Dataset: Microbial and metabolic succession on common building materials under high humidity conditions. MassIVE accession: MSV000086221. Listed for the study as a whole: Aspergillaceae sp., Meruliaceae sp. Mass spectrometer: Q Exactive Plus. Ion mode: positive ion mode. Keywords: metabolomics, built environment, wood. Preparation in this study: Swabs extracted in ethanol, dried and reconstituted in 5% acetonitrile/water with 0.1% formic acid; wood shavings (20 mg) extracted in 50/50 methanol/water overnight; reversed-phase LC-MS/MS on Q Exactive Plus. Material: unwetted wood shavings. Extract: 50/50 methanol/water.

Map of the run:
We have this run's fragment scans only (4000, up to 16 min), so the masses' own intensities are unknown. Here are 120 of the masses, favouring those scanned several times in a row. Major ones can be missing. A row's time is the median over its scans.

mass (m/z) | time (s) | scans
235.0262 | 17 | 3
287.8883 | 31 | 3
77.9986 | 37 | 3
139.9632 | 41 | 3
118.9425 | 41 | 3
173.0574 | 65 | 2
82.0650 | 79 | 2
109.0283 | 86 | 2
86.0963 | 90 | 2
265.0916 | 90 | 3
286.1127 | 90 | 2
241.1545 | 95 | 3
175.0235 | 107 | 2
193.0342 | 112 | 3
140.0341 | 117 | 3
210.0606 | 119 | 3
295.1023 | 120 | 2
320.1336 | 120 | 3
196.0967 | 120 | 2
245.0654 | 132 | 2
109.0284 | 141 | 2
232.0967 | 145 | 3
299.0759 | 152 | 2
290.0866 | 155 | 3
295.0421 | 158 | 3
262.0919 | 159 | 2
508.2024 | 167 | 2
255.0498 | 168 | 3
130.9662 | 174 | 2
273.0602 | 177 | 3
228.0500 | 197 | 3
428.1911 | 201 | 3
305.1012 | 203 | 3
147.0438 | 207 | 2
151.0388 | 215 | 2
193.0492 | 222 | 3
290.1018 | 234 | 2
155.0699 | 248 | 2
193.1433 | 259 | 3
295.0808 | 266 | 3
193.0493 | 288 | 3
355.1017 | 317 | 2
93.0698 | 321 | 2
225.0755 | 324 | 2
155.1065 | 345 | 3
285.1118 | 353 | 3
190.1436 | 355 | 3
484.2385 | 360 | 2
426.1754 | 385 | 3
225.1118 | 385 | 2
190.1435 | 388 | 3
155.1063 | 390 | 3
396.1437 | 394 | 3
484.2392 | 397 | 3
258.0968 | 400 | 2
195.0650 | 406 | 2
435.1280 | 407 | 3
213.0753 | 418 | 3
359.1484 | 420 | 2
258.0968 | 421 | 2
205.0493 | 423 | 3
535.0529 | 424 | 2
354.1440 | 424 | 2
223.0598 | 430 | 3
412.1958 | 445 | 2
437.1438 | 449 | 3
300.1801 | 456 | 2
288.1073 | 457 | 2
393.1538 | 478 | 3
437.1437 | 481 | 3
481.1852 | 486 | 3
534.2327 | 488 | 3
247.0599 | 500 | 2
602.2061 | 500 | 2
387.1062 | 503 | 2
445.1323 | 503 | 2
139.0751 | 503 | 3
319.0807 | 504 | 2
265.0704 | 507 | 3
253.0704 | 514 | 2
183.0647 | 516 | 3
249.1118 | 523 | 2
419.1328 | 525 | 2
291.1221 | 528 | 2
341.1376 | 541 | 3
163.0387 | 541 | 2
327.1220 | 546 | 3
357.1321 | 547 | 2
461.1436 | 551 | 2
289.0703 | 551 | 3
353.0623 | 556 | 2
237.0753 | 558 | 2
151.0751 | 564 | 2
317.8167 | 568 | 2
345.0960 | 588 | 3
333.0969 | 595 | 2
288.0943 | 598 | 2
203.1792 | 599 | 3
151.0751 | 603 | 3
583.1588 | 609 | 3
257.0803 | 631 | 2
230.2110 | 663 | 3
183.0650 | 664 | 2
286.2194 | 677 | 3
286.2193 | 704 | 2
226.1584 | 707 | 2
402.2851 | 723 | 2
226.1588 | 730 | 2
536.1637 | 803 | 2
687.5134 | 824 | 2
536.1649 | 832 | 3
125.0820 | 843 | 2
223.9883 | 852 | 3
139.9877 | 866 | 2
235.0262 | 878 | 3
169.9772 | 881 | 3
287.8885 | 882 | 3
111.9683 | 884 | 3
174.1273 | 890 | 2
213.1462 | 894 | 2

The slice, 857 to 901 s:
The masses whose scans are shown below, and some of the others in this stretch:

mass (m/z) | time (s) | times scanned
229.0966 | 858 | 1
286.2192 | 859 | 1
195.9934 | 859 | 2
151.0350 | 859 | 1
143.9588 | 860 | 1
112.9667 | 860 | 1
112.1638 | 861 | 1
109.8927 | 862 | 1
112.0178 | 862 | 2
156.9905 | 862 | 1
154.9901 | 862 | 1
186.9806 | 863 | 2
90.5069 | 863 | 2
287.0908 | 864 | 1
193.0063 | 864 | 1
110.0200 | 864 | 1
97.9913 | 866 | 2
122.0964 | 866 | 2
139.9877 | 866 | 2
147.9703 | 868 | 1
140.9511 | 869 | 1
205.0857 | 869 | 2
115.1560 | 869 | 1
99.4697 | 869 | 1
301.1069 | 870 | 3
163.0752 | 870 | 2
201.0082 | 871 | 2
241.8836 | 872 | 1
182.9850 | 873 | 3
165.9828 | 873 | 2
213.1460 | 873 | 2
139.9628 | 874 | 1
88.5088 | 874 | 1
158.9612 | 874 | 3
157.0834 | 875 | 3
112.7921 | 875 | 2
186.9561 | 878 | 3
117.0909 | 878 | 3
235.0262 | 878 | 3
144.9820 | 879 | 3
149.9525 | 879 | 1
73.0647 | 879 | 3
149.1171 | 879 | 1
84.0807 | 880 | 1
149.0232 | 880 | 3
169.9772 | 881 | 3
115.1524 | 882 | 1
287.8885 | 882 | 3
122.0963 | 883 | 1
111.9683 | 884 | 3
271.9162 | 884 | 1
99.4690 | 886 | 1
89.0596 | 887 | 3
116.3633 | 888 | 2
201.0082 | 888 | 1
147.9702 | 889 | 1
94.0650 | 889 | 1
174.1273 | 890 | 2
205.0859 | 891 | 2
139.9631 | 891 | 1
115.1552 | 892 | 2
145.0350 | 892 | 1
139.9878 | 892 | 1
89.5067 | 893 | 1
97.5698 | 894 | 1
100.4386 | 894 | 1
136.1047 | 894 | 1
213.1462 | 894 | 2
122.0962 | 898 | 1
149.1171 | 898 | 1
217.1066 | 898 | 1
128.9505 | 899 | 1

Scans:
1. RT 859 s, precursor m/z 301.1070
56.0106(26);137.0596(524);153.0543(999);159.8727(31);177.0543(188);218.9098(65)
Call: Likely formula C17H16O5 ([M+H]+, ion C17H17O5+). Estimated probability 0.98.
Structure candidates for C17H16O5 [M+H]+, most likely first:
- 8-Hydroxy-3,9-dimethoxypterocarpan, COc1ccc2c(c1)OCC1c3cc(O)c(OC)cc3OC21 0.08
- 4-Hydroxyhomopterocarpin, COc1ccc2c(c1)OC1c3ccc(OC)c(O)c3OCC21 0.05
- something else 0.87
Fragment ions:
- 137.0596: C8H9O2+ (C9H8O3 lost)
- 153.0543: C8H9O3+ (C9H8O2 lost)
- 177.0543: C10H9O3+ (C7H8O2 lost)

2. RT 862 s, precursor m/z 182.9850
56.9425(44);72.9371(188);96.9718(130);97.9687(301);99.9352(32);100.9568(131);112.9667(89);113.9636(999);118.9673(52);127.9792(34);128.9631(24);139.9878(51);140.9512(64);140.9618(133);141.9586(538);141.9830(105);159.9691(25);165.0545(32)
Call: Probably not a sample metabolite as such: iron adduct ion, FeC5H7N2O2+. Estimated probability 0.93.

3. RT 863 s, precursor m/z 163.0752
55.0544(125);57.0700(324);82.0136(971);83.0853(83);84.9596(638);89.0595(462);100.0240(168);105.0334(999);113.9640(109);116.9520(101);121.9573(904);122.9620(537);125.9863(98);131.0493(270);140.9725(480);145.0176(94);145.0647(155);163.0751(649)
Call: The ion is C10H11O2+. Some main peaks are unassigned, so the spectrum may be mixed.

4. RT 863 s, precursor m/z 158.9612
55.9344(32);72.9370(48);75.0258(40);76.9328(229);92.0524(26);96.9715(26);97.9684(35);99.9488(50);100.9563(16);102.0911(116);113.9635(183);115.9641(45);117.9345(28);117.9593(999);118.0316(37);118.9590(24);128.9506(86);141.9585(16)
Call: Likely inorganic or metal-containing ion. Estimated probability 0.80.

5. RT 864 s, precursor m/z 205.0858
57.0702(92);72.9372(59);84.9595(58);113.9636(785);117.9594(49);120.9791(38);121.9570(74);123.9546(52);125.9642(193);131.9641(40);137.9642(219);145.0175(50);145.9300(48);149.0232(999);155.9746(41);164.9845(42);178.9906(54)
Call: [M+H-H2O]+ of C12H14O4; best candidate, uncertain: Monobutyl phthalate, CCCCOC(=O)c1ccccc1C(=O)O. Some main peaks are unassigned, so the spectrum may be mixed.

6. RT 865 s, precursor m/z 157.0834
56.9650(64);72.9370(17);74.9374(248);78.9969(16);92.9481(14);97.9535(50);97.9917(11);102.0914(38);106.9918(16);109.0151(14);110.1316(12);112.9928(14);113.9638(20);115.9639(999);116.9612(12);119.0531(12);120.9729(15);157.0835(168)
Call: The ion is C6H14NaO3+. Another ion of the same compound would help confirm this. Some main peaks are unassigned, so the spectrum may be mixed.

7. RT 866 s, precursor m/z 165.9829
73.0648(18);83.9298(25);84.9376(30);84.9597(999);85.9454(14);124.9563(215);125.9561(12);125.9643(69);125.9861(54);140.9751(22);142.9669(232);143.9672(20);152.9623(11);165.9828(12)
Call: Likely inorganic or metal-containing ion. Estimated probability 0.80.

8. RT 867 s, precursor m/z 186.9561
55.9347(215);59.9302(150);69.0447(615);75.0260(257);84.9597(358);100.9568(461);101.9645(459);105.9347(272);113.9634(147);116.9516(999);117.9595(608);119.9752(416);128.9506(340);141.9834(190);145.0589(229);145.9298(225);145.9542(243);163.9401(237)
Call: Likely inorganic or metal-containing ion. Estimated probability 0.80.

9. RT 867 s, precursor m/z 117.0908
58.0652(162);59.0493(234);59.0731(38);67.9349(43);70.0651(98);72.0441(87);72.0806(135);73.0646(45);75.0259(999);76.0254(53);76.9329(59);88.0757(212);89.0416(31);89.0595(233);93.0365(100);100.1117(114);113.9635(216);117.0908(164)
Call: Tentative composition C6H13O2+. Some main peaks are unassigned, so the spectrum may be mixed.

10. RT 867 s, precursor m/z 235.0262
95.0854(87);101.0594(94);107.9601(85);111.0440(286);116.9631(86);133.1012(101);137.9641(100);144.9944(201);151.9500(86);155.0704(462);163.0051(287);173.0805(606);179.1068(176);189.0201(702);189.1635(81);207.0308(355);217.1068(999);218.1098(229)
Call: Probably not a sample metabolite as such: iron adduct ion, FeC7H15O5+. This scan alone may not settle the call. Estimated probability 0.88.

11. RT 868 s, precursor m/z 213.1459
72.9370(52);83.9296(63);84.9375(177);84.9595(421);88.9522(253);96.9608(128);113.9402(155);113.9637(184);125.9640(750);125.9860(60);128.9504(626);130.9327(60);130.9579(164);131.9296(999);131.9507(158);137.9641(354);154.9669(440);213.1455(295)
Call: The ion is C10H22NaO3+. Another ion of the same compound would help confirm this. Some main peaks are unassigned, so the spectrum may be mixed.

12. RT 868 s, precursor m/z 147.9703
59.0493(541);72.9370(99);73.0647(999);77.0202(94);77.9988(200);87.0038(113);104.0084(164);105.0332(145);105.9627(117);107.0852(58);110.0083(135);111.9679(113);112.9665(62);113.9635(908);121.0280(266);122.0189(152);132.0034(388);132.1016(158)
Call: Unassigned.

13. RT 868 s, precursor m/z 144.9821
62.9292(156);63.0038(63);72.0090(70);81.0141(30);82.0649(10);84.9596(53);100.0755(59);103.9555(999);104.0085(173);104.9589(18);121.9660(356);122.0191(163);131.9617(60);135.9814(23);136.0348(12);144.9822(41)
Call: Likely inorganic or metal-containing ion. This scan alone may not settle the call. Estimated probability 0.78.

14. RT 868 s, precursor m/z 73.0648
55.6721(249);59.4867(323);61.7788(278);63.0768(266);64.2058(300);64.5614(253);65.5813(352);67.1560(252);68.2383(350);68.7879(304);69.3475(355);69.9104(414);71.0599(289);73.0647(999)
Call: The ion is C4H9O+. This scan alone may not settle the call.

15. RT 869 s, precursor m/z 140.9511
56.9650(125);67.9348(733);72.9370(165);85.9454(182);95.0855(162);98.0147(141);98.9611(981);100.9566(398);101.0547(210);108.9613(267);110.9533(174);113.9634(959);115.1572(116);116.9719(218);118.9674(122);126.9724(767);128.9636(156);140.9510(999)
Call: Likely inorganic or metal-containing ion. Estimated probability 0.80.

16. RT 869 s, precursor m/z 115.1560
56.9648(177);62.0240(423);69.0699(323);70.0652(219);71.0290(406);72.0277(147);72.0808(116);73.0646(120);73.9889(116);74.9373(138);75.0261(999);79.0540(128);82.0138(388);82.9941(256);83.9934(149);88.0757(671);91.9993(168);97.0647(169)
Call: No annotation.

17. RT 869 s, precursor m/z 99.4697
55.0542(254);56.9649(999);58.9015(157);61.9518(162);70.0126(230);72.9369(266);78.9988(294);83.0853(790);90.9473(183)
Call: No confident match or formula.

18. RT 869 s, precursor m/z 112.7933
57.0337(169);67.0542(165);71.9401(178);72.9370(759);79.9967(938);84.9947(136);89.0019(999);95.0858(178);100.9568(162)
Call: Unknown.

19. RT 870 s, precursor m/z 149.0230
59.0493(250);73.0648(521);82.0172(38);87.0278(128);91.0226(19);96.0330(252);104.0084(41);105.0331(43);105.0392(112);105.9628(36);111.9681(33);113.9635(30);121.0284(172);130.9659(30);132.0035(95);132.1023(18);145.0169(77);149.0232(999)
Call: Tentative composition C8H5O3+. Possibly formed in the source.

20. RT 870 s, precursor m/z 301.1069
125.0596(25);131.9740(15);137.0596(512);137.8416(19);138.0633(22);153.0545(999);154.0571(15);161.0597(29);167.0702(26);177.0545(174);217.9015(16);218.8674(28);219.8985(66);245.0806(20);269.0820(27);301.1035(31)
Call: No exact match. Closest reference: Pterocarpin methylether, COc1ccc2c(c1)OCC1c3cc4c(cc3OC21)OCO4 ([M+H]+ 299.0914), shifted by +2.0157 (+H2). That gives C17H16O5 ([M+H]+). The scaffold is a hypothesis.
Fragment ions:
- 125.0596: C7H9O2+ (C10H8O3 lost)
- 137.0596: C8H9O2+ (C9H8O3 lost)
- 153.0545: C8H9O3+ (C9H8O2 lost)
- 161.0597: C10H9O2+ (C7H8O3 lost)
- 177.0545: C10H9O3+ (C7H8O2 lost)
- 301.1035: precursor

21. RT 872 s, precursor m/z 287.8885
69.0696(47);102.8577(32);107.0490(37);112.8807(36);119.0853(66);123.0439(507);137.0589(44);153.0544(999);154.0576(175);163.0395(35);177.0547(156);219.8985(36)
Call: No annotation.

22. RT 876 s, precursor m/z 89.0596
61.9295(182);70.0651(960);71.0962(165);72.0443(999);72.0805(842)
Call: Unassigned.

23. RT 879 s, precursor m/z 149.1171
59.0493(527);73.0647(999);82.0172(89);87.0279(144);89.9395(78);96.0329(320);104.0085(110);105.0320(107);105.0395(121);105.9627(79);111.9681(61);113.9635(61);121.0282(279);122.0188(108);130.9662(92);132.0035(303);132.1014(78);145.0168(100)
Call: Likely formula C7H16O3 ([M+H]+, ion C7H17O3+). Estimated probability 0.95.
Structure candidates for C7H16O3 [M+H]+, most likely first:
- 1-(1-methoxypropan-2-yloxy)propan-2-ol, COCC(C)OCC(C)O 0.08
- 2-(2-methoxypropoxy)propan-1-ol, COC(C)COC(C)CO 0.03
- 1-(2-methoxypropoxy)propan-2-ol, COC(C)COCC(C)O 0.03
- something else 0.86
Fragment ions:
- 59.0493: C3H7O+ (C4H10O2 lost)
- 73.0647: C4H9O+ (C3H8O2 lost)

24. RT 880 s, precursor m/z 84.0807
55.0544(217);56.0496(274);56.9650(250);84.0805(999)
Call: The ion is C5H10N+. Estimated probability 0.95.
Fragment ions:
- 55.0544: C4H7+ (CH3N lost)
- 56.0496: C3H6N+ (C2H4 lost)
- 84.0805: precursor

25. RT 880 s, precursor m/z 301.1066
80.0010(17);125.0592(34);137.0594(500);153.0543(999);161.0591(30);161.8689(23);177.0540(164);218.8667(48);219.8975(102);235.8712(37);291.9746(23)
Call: Likely formula C17H16O5 ([M+H]+, ion C17H17O5+). Estimated probability 0.97.
Structure candidates for C17H16O5 [M+H]+, most likely first:
- 8-Hydroxy-3,9-dimethoxypterocarpan, COc1ccc2c(c1)OCC1c3cc(O)c(OC)cc3OC21 0.08
- 4-Hydroxyhomopterocarpin, COc1ccc2c(c1)OC1c3ccc(OC)c(O)c3OCC21 0.05
- something else 0.87
Fragment ions:
- 137.0594: C8H9O2+ (C9H8O3 lost)
- 153.0543: C8H9O3+ (C9H8O2 lost)
- 177.0540: C10H9O3+ (C7H8O2 lost)

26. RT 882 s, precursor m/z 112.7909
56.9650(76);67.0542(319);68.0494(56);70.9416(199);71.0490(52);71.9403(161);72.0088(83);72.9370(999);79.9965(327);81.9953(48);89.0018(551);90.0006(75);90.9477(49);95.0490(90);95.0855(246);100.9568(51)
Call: Unknown.

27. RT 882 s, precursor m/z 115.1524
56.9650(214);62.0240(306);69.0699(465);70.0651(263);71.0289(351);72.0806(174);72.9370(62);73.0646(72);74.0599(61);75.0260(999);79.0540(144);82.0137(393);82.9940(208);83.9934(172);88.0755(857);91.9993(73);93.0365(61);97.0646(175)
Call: No confident match or formula.

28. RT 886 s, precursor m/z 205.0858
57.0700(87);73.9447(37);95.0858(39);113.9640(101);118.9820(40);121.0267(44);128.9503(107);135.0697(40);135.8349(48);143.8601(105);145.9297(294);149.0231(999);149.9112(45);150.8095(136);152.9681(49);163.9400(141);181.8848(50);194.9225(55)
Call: The ion is C12H13O3+. Estimated probability 0.98.
Structure candidates for C12H14O4 [M+H-H2O]+, most likely first:
- Diethyl phthalate, CCOC(=O)c1ccccc1C(=O)OCC 0.21
- Monobutyl phthalate, CCCCOC(=O)c1ccccc1C(=O)O 0.10
- something else 0.69
Fragment ions:
- 57.0700: C4H9+ (C8H4O3 lost)
- 149.0231: C8H5O3+ (C4H8 lost)

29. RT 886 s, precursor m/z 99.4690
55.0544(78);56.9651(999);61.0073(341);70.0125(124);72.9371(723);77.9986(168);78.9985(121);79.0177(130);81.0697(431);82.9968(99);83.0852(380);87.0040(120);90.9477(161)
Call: Unassigned.

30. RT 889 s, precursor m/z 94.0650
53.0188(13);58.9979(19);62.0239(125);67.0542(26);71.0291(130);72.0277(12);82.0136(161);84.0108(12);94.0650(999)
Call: Neutral losses: HCN to 67.0542. Small ions: 67.0542 C5H7+.

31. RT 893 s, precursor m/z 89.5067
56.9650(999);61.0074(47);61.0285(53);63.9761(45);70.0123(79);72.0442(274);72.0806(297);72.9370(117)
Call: No confident match or formula.

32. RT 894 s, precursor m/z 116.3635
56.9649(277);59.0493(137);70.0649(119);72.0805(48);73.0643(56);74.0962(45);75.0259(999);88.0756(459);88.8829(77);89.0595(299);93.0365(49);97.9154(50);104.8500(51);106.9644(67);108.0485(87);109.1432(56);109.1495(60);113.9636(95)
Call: Unassigned.

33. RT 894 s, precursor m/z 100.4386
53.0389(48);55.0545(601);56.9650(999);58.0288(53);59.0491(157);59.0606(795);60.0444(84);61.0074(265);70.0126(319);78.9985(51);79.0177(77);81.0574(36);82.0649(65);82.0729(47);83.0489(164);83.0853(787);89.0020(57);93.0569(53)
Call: Unknown.

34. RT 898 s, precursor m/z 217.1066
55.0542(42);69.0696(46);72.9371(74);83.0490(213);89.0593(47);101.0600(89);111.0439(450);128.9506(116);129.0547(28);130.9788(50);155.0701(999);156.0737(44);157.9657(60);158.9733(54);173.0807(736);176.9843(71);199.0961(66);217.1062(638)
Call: [M+H]+ of C10H16O5; best candidate, uncertain: Lactone G (AA-DEG), O=C1CCCCC(=O)OCCOCCO1. Estimated probability 0.61.
Structure candidates for C10H16O5 [M+H]+, most likely first:
- Lactone G (AA-DEG), O=C1CCCCC(=O)OCCOCCO1 0.61
- something else 0.39
Fragment ions:
- 55.0542: C4H7+ (C6H10O5 lost)
- 69.0696: C5H9+ (C5H8O5 lost)
- 83.0490: C5H7O+ (C5H10O4 lost)
- 89.0593: C4H9O2+ (C6H8O3 lost)
- 101.0600: C5H9O2+ (C5H8O3 lost)
- 111.0439: C6H7O2+ (C4H10O3 lost)
- 155.0701: C8H11O3+ (C2H6O2 lost)
- 173.0807: C8H13O4+ (C2H4O lost)
- 199.0961: C10H15O4+ (H2O lost)
- 217.1062: precursor

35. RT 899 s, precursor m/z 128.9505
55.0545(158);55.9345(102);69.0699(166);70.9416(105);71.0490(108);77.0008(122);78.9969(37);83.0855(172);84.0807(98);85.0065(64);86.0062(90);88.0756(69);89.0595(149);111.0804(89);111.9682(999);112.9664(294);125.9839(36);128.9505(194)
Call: Tentative composition C2H3Cl2O2+. This spectrum alone may not be enough to confirm it. Some main peaks are unassigned, so the spectrum may be mixed.

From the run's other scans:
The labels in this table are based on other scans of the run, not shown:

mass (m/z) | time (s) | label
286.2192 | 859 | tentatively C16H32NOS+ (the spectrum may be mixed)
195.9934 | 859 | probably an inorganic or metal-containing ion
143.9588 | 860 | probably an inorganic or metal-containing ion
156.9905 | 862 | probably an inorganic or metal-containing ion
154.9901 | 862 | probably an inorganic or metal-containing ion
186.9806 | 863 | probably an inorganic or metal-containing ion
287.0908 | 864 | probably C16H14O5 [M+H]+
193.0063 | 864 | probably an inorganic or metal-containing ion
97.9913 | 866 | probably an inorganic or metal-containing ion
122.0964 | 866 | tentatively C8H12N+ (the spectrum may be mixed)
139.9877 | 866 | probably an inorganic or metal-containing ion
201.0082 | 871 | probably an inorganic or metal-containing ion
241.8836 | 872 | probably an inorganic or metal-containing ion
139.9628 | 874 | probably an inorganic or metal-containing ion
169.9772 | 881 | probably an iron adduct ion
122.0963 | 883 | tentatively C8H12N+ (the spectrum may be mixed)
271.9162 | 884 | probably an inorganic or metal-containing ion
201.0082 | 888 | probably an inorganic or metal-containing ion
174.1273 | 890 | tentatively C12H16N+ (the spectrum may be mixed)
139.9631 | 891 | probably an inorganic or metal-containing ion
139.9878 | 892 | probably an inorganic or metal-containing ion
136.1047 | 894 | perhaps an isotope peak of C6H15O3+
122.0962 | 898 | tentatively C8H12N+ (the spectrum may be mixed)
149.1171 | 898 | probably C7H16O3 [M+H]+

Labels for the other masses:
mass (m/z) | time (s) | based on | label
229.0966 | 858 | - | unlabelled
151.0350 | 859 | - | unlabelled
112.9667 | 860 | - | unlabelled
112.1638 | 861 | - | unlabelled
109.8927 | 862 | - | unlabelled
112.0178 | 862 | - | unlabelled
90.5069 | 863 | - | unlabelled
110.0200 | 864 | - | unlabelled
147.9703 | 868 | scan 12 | unlabelled
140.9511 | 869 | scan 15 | probably an inorganic or metal-containing ion
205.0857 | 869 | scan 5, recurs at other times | tentatively Monobutyl phthalate, C12H14O4 [M+H-H2O]+ (the spectrum may be mixed), usually a lab contaminant (perhaps background, or a peak's tail)
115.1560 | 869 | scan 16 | unlabelled
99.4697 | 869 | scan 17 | unlabelled
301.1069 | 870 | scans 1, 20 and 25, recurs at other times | probably C17H16O5 [M+H]+ (perhaps background, or a peak's tail)
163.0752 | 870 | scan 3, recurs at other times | probably C10H11O2+ (the spectrum may be mixed) (perhaps background, or a peak's tail)
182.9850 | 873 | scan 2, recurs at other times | probably an iron adduct ion (perhaps background, or a peak's tail)
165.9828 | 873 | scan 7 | probably an inorganic or metal-containing ion
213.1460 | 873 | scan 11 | probably C10H22NaO3+ (the spectrum may be mixed)
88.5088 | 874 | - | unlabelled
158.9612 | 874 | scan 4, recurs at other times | probably an inorganic or metal-containing ion (perhaps background, or a peak's tail)
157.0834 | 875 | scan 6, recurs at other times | probably C6H14NaO3+ (the spectrum may be mixed) (perhaps background, or a peak's tail)
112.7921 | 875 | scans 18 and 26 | unlabelled
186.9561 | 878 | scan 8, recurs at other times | probably an inorganic or metal-containing ion (perhaps background, or a peak's tail)
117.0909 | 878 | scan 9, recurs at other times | tentatively C6H13O2+ (the spectrum may be mixed) (perhaps background, or a peak's tail)
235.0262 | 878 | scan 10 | probably an iron adduct ion
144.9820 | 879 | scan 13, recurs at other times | probably an inorganic or metal-containing ion (perhaps background, or a peak's tail)
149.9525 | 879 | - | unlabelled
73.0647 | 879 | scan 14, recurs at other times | probably C4H9O+ (perhaps background, or a peak's tail)
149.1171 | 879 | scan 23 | probably C7H16O3 [M+H]+
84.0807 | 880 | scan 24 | C5H10N+
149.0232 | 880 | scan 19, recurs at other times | tentatively C8H5O3+ (perhaps background, or a peak's tail)
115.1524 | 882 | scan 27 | unlabelled
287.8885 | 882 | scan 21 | unlabelled
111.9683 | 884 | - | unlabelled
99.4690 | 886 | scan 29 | unlabelled
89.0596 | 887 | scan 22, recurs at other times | unlabelled (perhaps background, or a peak's tail)
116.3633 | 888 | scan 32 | unlabelled
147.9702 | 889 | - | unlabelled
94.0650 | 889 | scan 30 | unlabelled
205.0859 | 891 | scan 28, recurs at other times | C12H13O3+ (perhaps background, or a peak's tail)
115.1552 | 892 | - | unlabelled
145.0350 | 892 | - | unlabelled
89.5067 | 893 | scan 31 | unlabelled
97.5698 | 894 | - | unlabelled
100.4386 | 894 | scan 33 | unlabelled
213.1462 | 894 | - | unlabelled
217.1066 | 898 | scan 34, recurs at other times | tentatively Lactone G (AA-DEG), C10H16O5 [M+H]+, usually a lab contaminant (perhaps background, or a peak's tail)
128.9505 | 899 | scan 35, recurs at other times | tentatively C2H3Cl2O2+ (the spectrum may be mixed) (perhaps background, or a peak's tail)